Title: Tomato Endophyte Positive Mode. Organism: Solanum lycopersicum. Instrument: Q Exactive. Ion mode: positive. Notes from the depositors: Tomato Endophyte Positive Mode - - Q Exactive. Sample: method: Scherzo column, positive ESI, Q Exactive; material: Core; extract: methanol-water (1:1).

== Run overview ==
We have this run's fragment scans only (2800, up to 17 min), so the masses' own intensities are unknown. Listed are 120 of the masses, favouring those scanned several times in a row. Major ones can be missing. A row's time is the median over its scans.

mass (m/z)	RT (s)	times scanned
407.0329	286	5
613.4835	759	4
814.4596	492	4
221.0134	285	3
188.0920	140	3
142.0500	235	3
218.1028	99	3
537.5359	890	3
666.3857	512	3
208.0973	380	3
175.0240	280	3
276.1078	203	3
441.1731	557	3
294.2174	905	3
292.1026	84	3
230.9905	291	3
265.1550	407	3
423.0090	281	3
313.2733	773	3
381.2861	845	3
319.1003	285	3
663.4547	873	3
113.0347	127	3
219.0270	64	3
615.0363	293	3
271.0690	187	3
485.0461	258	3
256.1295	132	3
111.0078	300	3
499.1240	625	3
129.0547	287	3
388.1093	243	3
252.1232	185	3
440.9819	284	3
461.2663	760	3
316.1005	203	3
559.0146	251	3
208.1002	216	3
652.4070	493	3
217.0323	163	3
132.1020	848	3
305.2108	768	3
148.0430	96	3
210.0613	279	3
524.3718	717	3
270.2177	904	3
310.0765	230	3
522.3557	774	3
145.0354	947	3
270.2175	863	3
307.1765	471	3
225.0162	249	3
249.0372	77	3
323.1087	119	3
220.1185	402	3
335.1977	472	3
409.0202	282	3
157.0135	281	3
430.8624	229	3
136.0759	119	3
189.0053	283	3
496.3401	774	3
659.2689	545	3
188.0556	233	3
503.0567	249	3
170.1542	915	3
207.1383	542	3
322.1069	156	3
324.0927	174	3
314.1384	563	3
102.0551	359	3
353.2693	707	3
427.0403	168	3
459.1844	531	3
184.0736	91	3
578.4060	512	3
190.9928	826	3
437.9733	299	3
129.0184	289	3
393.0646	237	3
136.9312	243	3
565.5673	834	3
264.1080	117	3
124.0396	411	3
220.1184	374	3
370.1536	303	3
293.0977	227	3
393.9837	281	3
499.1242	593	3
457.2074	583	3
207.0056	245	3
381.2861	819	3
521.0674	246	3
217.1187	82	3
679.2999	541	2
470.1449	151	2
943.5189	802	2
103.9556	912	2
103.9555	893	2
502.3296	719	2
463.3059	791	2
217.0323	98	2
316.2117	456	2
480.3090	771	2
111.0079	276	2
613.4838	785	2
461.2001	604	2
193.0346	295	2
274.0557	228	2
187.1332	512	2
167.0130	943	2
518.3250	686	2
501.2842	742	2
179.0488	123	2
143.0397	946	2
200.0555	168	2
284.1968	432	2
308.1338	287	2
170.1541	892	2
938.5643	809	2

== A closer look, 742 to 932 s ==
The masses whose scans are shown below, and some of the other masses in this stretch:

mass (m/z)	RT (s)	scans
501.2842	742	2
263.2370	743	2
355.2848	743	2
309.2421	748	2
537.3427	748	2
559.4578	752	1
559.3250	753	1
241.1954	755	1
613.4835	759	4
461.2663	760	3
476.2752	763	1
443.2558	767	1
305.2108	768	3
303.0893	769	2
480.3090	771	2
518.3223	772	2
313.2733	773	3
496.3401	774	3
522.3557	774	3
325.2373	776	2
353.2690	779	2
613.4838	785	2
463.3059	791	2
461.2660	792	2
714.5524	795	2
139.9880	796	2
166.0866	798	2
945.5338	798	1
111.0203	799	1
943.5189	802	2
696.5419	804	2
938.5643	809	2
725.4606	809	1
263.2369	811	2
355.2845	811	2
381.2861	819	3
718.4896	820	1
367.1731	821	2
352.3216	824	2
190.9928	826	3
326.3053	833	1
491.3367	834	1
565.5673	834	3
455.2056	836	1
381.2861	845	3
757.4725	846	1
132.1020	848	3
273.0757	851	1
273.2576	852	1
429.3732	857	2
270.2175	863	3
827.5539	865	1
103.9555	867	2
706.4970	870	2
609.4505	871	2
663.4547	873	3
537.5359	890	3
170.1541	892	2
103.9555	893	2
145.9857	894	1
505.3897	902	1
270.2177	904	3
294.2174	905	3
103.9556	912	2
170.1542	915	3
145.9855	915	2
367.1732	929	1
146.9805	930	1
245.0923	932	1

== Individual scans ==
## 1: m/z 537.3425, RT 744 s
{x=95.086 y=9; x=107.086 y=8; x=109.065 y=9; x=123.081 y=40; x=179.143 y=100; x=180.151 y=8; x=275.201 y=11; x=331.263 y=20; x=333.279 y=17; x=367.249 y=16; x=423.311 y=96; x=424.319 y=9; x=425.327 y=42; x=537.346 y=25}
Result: Ion formula C30H49O8+; adduct and structure open. (p = 0.92).
Peaks:
m/z 537.346 C30H49O8+ precursor
m/z 425.327 C25H45O5+
m/z 423.311 C25H43O5+
m/z 367.249 C21H35O5+
m/z 333.279 C22H37O2+
m/z 331.263 C22H35O2+
m/z 275.201 C18H27O2+
m/z 179.143 C12H19O+
m/z 123.081 C8H11O+
m/z 109.065 C7H9O+
m/z 107.086 C8H11+
m/z 95.086 C7H11+

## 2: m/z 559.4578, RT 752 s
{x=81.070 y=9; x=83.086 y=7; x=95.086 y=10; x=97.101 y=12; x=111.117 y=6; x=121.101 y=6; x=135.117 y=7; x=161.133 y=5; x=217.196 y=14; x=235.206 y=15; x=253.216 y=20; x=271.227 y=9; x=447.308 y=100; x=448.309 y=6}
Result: By mass alone: 161.133 C12H17+, 135.117 C10H15+, 121.101 C9H13+, 111.117 C8H15+, 97.101 C7H13+, 95.086 C7H11+, 83.086 C6H11+, 81.070 C6H9+.

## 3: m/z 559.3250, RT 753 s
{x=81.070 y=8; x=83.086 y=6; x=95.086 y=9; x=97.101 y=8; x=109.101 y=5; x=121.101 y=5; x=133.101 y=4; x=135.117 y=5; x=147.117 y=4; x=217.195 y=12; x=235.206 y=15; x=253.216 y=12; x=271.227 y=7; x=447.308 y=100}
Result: Ion formula C30H48NaO8+; adduct and structure open. Another ion of the same compound would help confirm this. (p = 0.90).
Peaks:
m/z 447.308 C25H44NaO5+
m/z 271.227 C16H31O3+
m/z 253.216 C16H29O2+
m/z 235.206 C16H27O+
m/z 217.195 C16H25+
m/z 135.117 C10H15+
m/z 121.101 C9H13+
m/z 109.101 C8H13+
m/z 97.101 C7H13+
m/z 95.086 C7H11+
m/z 83.086 C6H11+
m/z 81.070 C6H9+

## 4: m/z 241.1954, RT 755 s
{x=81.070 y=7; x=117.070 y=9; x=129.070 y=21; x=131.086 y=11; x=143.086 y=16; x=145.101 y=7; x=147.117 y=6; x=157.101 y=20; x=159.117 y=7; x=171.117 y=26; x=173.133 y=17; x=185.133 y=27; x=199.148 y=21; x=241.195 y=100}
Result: Ion formula C18H25+; adduct and structure open. (p = 1.00).
Peaks:
m/z 241.195 C18H25+ precursor
m/z 199.148 C15H19+ (C3H6 lost)
m/z 185.133 C14H17+ (C4H8 lost)
m/z 173.133 C13H17+ (C5H8 lost)
m/z 171.117 C13H15+ (C5H10 lost)
m/z 159.117 C12H15+ (C6H10 lost)
m/z 157.101 C12H13+ (C6H12 lost)
m/z 147.117 C11H15+ (C7H10 lost)
m/z 145.101 C11H13+ (C7H12 lost)
m/z 143.086 C11H11+ (C7H14 lost)
m/z 131.086 C10H11+
m/z 129.070 C10H9+
m/z 117.070 C9H9+
m/z 81.070 C6H9+

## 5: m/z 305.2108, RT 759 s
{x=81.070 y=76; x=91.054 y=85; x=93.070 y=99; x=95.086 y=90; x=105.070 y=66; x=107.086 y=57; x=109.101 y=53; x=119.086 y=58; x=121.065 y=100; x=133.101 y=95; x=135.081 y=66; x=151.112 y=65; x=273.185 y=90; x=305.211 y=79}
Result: Ion formula C19H29O3+; adduct and structure open. (p = 1.00).
Peaks:
m/z 305.211 C19H29O3+ precursor
m/z 273.185 C18H25O2+ (CH4O lost)
m/z 151.112 C10H15O+
m/z 135.081 C9H11O+
m/z 133.101 C10H13+
m/z 121.065 C8H9O+
m/z 119.086 C9H11+
m/z 109.101 C8H13+
m/z 107.086 C8H11+
m/z 105.070 C8H9+
m/z 95.086 C7H11+
m/z 93.070 C7H9+
m/z 91.054 C7H7+
m/z 81.070 C6H9+

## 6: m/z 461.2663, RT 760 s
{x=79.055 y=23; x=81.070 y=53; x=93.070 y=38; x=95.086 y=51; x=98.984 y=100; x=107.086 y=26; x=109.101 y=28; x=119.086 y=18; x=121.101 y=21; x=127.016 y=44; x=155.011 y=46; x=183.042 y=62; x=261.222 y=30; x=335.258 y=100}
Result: Likely formula C23H41O7P ([M+H]+, ion C23H42O7P+). (p = 0.99).
Candidates for C23H41O7P [M+H]+, with the chance of each:
CCC=CCC=CCC=CCCCCCCCC(=O)OCC(O)COP(=O)(O)OCC: 43%
CCC=CCC=CCC=CCCCCCCCC(=O)OC(CO)COP(=O)(O)OCC (in silico): 4%
not listed: 53%
Peaks:
m/z 335.258 C21H35O3+
m/z 261.222 C18H29O+
m/z 183.042 C5H12O5P+
m/z 155.011 C3H8O5P+
m/z 127.016 C2H8O4P+
m/z 121.101 C9H13+
m/z 119.086 C9H11+
m/z 109.101 C8H13+
m/z 107.086 C8H11+
m/z 98.984 H4O4P+
m/z 95.086 C7H11+
m/z 93.070 C7H9+
m/z 81.070 C6H9+
m/z 79.055 C6H7+

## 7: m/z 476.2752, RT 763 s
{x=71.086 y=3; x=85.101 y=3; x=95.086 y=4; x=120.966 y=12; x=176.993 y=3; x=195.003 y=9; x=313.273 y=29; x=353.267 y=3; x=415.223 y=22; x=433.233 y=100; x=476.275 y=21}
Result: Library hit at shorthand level: LPE 16:0 | C21H44NO7P | [M+Na]+. Branching and the place of the chain on the backbone are not determined.
Peaks:
m/z 476.275 C21H44NNaO7P+ precursor
m/z 433.233 C19H39NaO7P+ (C2H5N lost)
m/z 415.223 C19H37NaO6P+ (C2H7NO lost)
m/z 353.267 C19H38NaO4+
m/z 313.273 C19H37O3+
m/z 195.003 C3H9NaO6P+
m/z 176.993 C3H7NaO5P+
m/z 95.086 C7H11+
m/z 85.101 C6H13+
m/z 71.086 C5H11+

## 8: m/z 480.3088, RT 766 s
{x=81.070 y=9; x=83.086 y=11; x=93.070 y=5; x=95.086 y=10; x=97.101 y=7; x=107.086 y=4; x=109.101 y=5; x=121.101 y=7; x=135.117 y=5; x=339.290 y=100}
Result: [M+H]+ of LPE 18:1, C23H46NO7P (rule-based lipid annotation).
Peaks:
m/z 339.290 C21H39O3+
m/z 135.117 C10H15+
m/z 121.101 C9H13+
m/z 109.101 C8H13+
m/z 97.101 C7H13+
m/z 95.086 C7H11+
m/z 93.070 C7H9+
m/z 83.086 C6H11+
m/z 81.070 C6H9+

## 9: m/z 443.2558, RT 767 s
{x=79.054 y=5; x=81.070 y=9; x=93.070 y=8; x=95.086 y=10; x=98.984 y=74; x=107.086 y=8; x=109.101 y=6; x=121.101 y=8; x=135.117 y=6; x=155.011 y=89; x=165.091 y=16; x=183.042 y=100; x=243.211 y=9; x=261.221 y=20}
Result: Ion formula C23H40O6P+; adduct and structure open. Another ion of the same compound would help confirm this. (p = 0.96).
Peaks:
m/z 261.221 C18H29O+
m/z 243.211 C18H27+
m/z 183.042 C5H12O5P+
m/z 165.091 C10H13O2+
m/z 155.011 C3H8O5P+
m/z 135.117 C10H15+
m/z 121.101 C9H13+
m/z 109.101 C8H13+
m/z 107.086 C8H11+
m/z 98.984 H4O4P+
m/z 95.086 C7H11+
m/z 93.070 C7H9+
m/z 81.070 C6H9+
m/z 79.054 C6H7+

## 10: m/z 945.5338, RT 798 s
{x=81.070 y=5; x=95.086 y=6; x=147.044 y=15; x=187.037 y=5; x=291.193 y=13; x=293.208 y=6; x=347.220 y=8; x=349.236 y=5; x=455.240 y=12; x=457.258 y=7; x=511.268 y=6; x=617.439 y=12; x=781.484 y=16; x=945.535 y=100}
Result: By mass alone: 95.086 C7H11+, 81.070 C6H9+.

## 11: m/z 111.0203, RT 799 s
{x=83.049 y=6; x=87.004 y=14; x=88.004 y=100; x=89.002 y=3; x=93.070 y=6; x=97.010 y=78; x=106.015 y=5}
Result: Not annotated.

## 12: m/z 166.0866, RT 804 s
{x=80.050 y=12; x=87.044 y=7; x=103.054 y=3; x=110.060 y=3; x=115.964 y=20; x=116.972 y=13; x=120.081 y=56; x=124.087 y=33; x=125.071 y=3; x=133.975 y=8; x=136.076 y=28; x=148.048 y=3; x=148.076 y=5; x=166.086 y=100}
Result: Likely formula C9H11NO2 ([M+H]+, ion C9H12NO2+). (p = 0.72).
Candidates for C9H11NO2 [M+H]+, with the chance of each:
Phenylalanine, NC(Cc1ccccc1)C(=O)O: 18%
3-(hydroxymethyl)-6,7-dihydro-5H-indolizin-8-one, O=C1CCCn2c(CO)ccc21: 3%
not listed: 79%
Peaks:
m/z 166.086 C9H12NO2+ precursor
m/z 148.076 C9H10NO+ (H2O lost)
m/z 136.076 C8H10NO+ (CH2O lost)
m/z 120.081 C8H10N+ (CH2O2 lost)
m/z 110.060 C6H8NO+ (C3H4O lost)
m/z 103.054 C8H7+ (CH5NO2 lost)
m/z 87.044 C4H7O2+ (C5H5N lost)
m/z 80.050 C5H6N+ (C4H6O2 lost)

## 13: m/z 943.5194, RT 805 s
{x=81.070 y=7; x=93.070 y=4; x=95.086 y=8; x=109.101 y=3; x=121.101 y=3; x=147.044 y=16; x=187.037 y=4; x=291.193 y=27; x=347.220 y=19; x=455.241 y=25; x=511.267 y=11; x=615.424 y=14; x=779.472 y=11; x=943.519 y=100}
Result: By mass alone: 121.101 C9H13+, 109.101 C8H13+, 95.086 C7H11+, 93.070 C7H9+, 81.070 C6H9+.

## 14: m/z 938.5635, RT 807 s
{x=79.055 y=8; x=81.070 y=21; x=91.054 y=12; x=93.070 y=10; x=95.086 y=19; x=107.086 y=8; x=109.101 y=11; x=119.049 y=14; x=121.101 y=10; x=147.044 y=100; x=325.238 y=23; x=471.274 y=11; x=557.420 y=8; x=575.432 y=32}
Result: By mass alone: 121.101 C9H13+, 109.101 C8H13+, 107.086 C8H11+, 95.086 C7H11+, 93.070 C7H9+, 91.054 C7H7+, 81.070 C6H9+, 79.055 C6H7+.

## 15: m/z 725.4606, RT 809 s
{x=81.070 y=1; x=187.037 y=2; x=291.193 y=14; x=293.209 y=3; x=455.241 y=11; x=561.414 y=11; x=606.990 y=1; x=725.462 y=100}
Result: Candidate ion formulas, none certain: C41H66NaO9+, score 0.41.

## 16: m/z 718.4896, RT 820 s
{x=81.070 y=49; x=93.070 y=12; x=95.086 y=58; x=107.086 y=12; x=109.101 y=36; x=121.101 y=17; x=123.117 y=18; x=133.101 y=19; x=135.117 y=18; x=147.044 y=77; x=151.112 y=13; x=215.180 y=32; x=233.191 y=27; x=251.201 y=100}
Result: Likely formula C41H64O9 ([M+NH4]+, ion C41H68NO9+). (p = 0.83).
Peaks:
m/z 251.201 C16H27O2+
m/z 233.191 C16H25O+
m/z 215.180 C16H23+
m/z 151.112 C10H15O+
m/z 147.044 C9H7O2+
m/z 135.117 C10H15+
m/z 133.101 C10H13+
m/z 123.117 C9H15+
m/z 121.101 C9H13+
m/z 109.101 C8H13+
m/z 107.086 C8H11+
m/z 95.086 C7H11+
m/z 93.070 C7H9+
m/z 81.070 C6H9+

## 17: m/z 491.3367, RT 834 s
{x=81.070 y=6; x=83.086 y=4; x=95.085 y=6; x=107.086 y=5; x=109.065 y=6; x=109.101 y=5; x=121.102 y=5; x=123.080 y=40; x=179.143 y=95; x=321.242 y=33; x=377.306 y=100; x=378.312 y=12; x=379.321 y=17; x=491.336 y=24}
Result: Best ion formula, uncertain: C29H47O6+. (p = 0.83).
Peaks:
m/z 491.336 C29H47O6+ precursor
m/z 379.321 C24H43O3+
m/z 377.306 C24H41O3+
m/z 321.242 C20H33O3+
m/z 179.143 C12H19O+
m/z 123.080 C8H11O+
m/z 121.102 C9H13+
m/z 109.101 C8H13+
m/z 109.065 C7H9O+
m/z 107.086 C8H11+
m/z 95.085 C7H11+
m/z 81.070 C6H9+

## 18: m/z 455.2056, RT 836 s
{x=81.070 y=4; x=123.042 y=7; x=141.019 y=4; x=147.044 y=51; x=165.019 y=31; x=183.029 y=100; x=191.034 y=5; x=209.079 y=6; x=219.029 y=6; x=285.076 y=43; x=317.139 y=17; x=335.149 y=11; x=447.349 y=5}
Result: Candidate ion formulas, none certain: C24H32NaO7+, score 0.20.

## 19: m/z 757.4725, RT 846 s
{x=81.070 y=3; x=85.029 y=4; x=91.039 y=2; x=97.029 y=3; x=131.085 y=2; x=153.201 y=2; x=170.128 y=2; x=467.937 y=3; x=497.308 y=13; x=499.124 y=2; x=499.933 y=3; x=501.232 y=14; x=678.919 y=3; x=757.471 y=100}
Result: Candidate ion formulas, none certain: C38H70NaO13+, score 0.20. By mass alone: 131.085 C10H11+, 97.029 C5H5O2+, 91.039 C3H7O3+, 85.029 C4H5O2+, 81.070 C6H9+.

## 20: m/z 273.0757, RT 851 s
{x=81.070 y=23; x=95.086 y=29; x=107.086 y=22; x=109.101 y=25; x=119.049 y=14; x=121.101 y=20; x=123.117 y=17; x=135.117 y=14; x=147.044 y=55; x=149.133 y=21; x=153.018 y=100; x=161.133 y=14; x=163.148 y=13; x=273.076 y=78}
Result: Ion formula C15H13O5+; adduct and structure open.

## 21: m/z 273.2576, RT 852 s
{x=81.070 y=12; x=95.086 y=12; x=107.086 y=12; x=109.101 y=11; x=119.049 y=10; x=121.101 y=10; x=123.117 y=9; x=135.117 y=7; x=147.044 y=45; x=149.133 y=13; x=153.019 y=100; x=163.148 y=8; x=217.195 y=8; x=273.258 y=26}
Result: Ion formula C20H33+; adduct and structure open.

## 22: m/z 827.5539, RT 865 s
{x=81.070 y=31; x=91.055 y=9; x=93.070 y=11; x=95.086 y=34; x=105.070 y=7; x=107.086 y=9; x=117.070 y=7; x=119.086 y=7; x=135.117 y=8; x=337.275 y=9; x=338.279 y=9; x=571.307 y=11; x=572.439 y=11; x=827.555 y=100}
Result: By mass alone: 135.117 C10H15+, 119.086 C9H11+, 117.070 C9H9+, 107.086 C8H11+, 105.070 C8H9+, 95.086 C7H11+, 93.070 C7H9+, 91.055 C7H7+, 81.070 C6H9+. Often a marker: 91.055 (benzyl or tropylium); isomers are possible.

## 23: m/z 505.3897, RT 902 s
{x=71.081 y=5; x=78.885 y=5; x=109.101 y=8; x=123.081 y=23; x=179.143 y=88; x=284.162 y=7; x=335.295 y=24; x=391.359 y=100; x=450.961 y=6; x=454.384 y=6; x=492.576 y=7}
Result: Best ion formula, uncertain: C31H53O5+. (p = 0.71).
Peaks:
m/z 391.359 C26H47O2+
m/z 335.295 C22H39O2+
m/z 179.143 C12H19O+
m/z 123.081 C8H11O+
m/z 109.101 C8H13+

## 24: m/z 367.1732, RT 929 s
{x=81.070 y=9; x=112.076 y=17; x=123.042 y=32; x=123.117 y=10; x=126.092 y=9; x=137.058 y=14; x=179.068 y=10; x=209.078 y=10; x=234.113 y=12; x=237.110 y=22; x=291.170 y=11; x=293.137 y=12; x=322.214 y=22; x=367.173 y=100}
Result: By mass alone: 126.092 C7H12NO+, 123.117 C9H15+, 81.070 C6H9+.

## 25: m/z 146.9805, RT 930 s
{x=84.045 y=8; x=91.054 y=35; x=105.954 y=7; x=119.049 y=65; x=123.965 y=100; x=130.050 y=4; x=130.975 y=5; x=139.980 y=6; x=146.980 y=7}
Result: Not annotated.

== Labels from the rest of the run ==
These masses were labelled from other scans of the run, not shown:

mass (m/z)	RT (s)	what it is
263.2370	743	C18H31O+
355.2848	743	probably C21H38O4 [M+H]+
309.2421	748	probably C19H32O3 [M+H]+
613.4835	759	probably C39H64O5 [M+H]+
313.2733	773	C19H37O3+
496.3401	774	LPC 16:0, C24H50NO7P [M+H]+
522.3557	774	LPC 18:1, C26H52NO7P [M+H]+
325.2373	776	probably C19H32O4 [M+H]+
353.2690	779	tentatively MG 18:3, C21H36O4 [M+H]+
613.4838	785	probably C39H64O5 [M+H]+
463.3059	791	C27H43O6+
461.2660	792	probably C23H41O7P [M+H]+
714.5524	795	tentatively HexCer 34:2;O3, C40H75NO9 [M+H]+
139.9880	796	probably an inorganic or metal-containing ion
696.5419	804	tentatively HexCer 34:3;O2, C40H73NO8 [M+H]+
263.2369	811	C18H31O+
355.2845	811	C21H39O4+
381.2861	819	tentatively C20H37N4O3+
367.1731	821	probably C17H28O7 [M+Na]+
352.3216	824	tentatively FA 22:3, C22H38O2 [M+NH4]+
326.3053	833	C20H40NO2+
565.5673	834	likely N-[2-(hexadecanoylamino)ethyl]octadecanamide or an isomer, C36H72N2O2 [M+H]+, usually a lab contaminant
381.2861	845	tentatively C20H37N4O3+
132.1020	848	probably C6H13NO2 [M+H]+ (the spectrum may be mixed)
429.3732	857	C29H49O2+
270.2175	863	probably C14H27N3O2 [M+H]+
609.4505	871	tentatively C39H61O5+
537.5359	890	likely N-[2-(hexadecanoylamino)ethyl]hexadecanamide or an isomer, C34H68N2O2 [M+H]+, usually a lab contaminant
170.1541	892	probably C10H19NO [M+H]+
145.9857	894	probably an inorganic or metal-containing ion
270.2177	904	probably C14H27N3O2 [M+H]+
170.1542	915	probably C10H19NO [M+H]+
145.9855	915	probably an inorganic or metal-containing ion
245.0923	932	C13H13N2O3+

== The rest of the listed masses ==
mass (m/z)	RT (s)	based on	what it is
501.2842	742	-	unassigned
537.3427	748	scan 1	C30H49O8+
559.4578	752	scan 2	unassigned
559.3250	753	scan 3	probably C30H48NaO8+
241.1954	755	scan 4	C18H25+
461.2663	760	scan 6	probably C23H41O7P [M+H]+
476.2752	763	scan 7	putatively LPE 16:0, C21H44NO7P [M+Na]+
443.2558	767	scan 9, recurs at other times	probably C23H40O6P+ (perhaps background, or a peak's tail)
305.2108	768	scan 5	C19H29O3+
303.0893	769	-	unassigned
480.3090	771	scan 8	LPE 18:1, C23H46NO7P [M+H]+
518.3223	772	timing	probably [M+Na]+ of the molecule that gives 496.3401 (LPC 16:0)
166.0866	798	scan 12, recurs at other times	probably C9H11NO2 [M+H]+ (perhaps background, or a peak's tail)
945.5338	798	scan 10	unassigned
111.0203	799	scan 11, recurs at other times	unassigned (perhaps background, or a peak's tail)
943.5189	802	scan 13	unassigned
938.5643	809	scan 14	unassigned
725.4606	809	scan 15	unassigned
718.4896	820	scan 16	probably C41H64O9 [M+NH4]+
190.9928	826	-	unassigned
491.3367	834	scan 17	tentatively C29H47O6+
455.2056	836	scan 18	unassigned
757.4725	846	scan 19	unassigned
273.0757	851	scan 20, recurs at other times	probably C15H13O5+ (perhaps background, or a peak's tail)
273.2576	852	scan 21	probably C20H33+
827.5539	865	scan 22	unassigned
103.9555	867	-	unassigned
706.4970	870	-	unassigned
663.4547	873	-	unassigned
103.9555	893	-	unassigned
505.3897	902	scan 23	tentatively C31H53O5+
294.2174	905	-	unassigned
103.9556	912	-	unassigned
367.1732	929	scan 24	unassigned
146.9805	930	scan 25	unassigned

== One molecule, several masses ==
- At 774 s, 2 masses probably come from one molecule, LPC 16:0 (C24H50NO7P): 496.3401 [M+H]+ and 518.3223 [M+Na]+.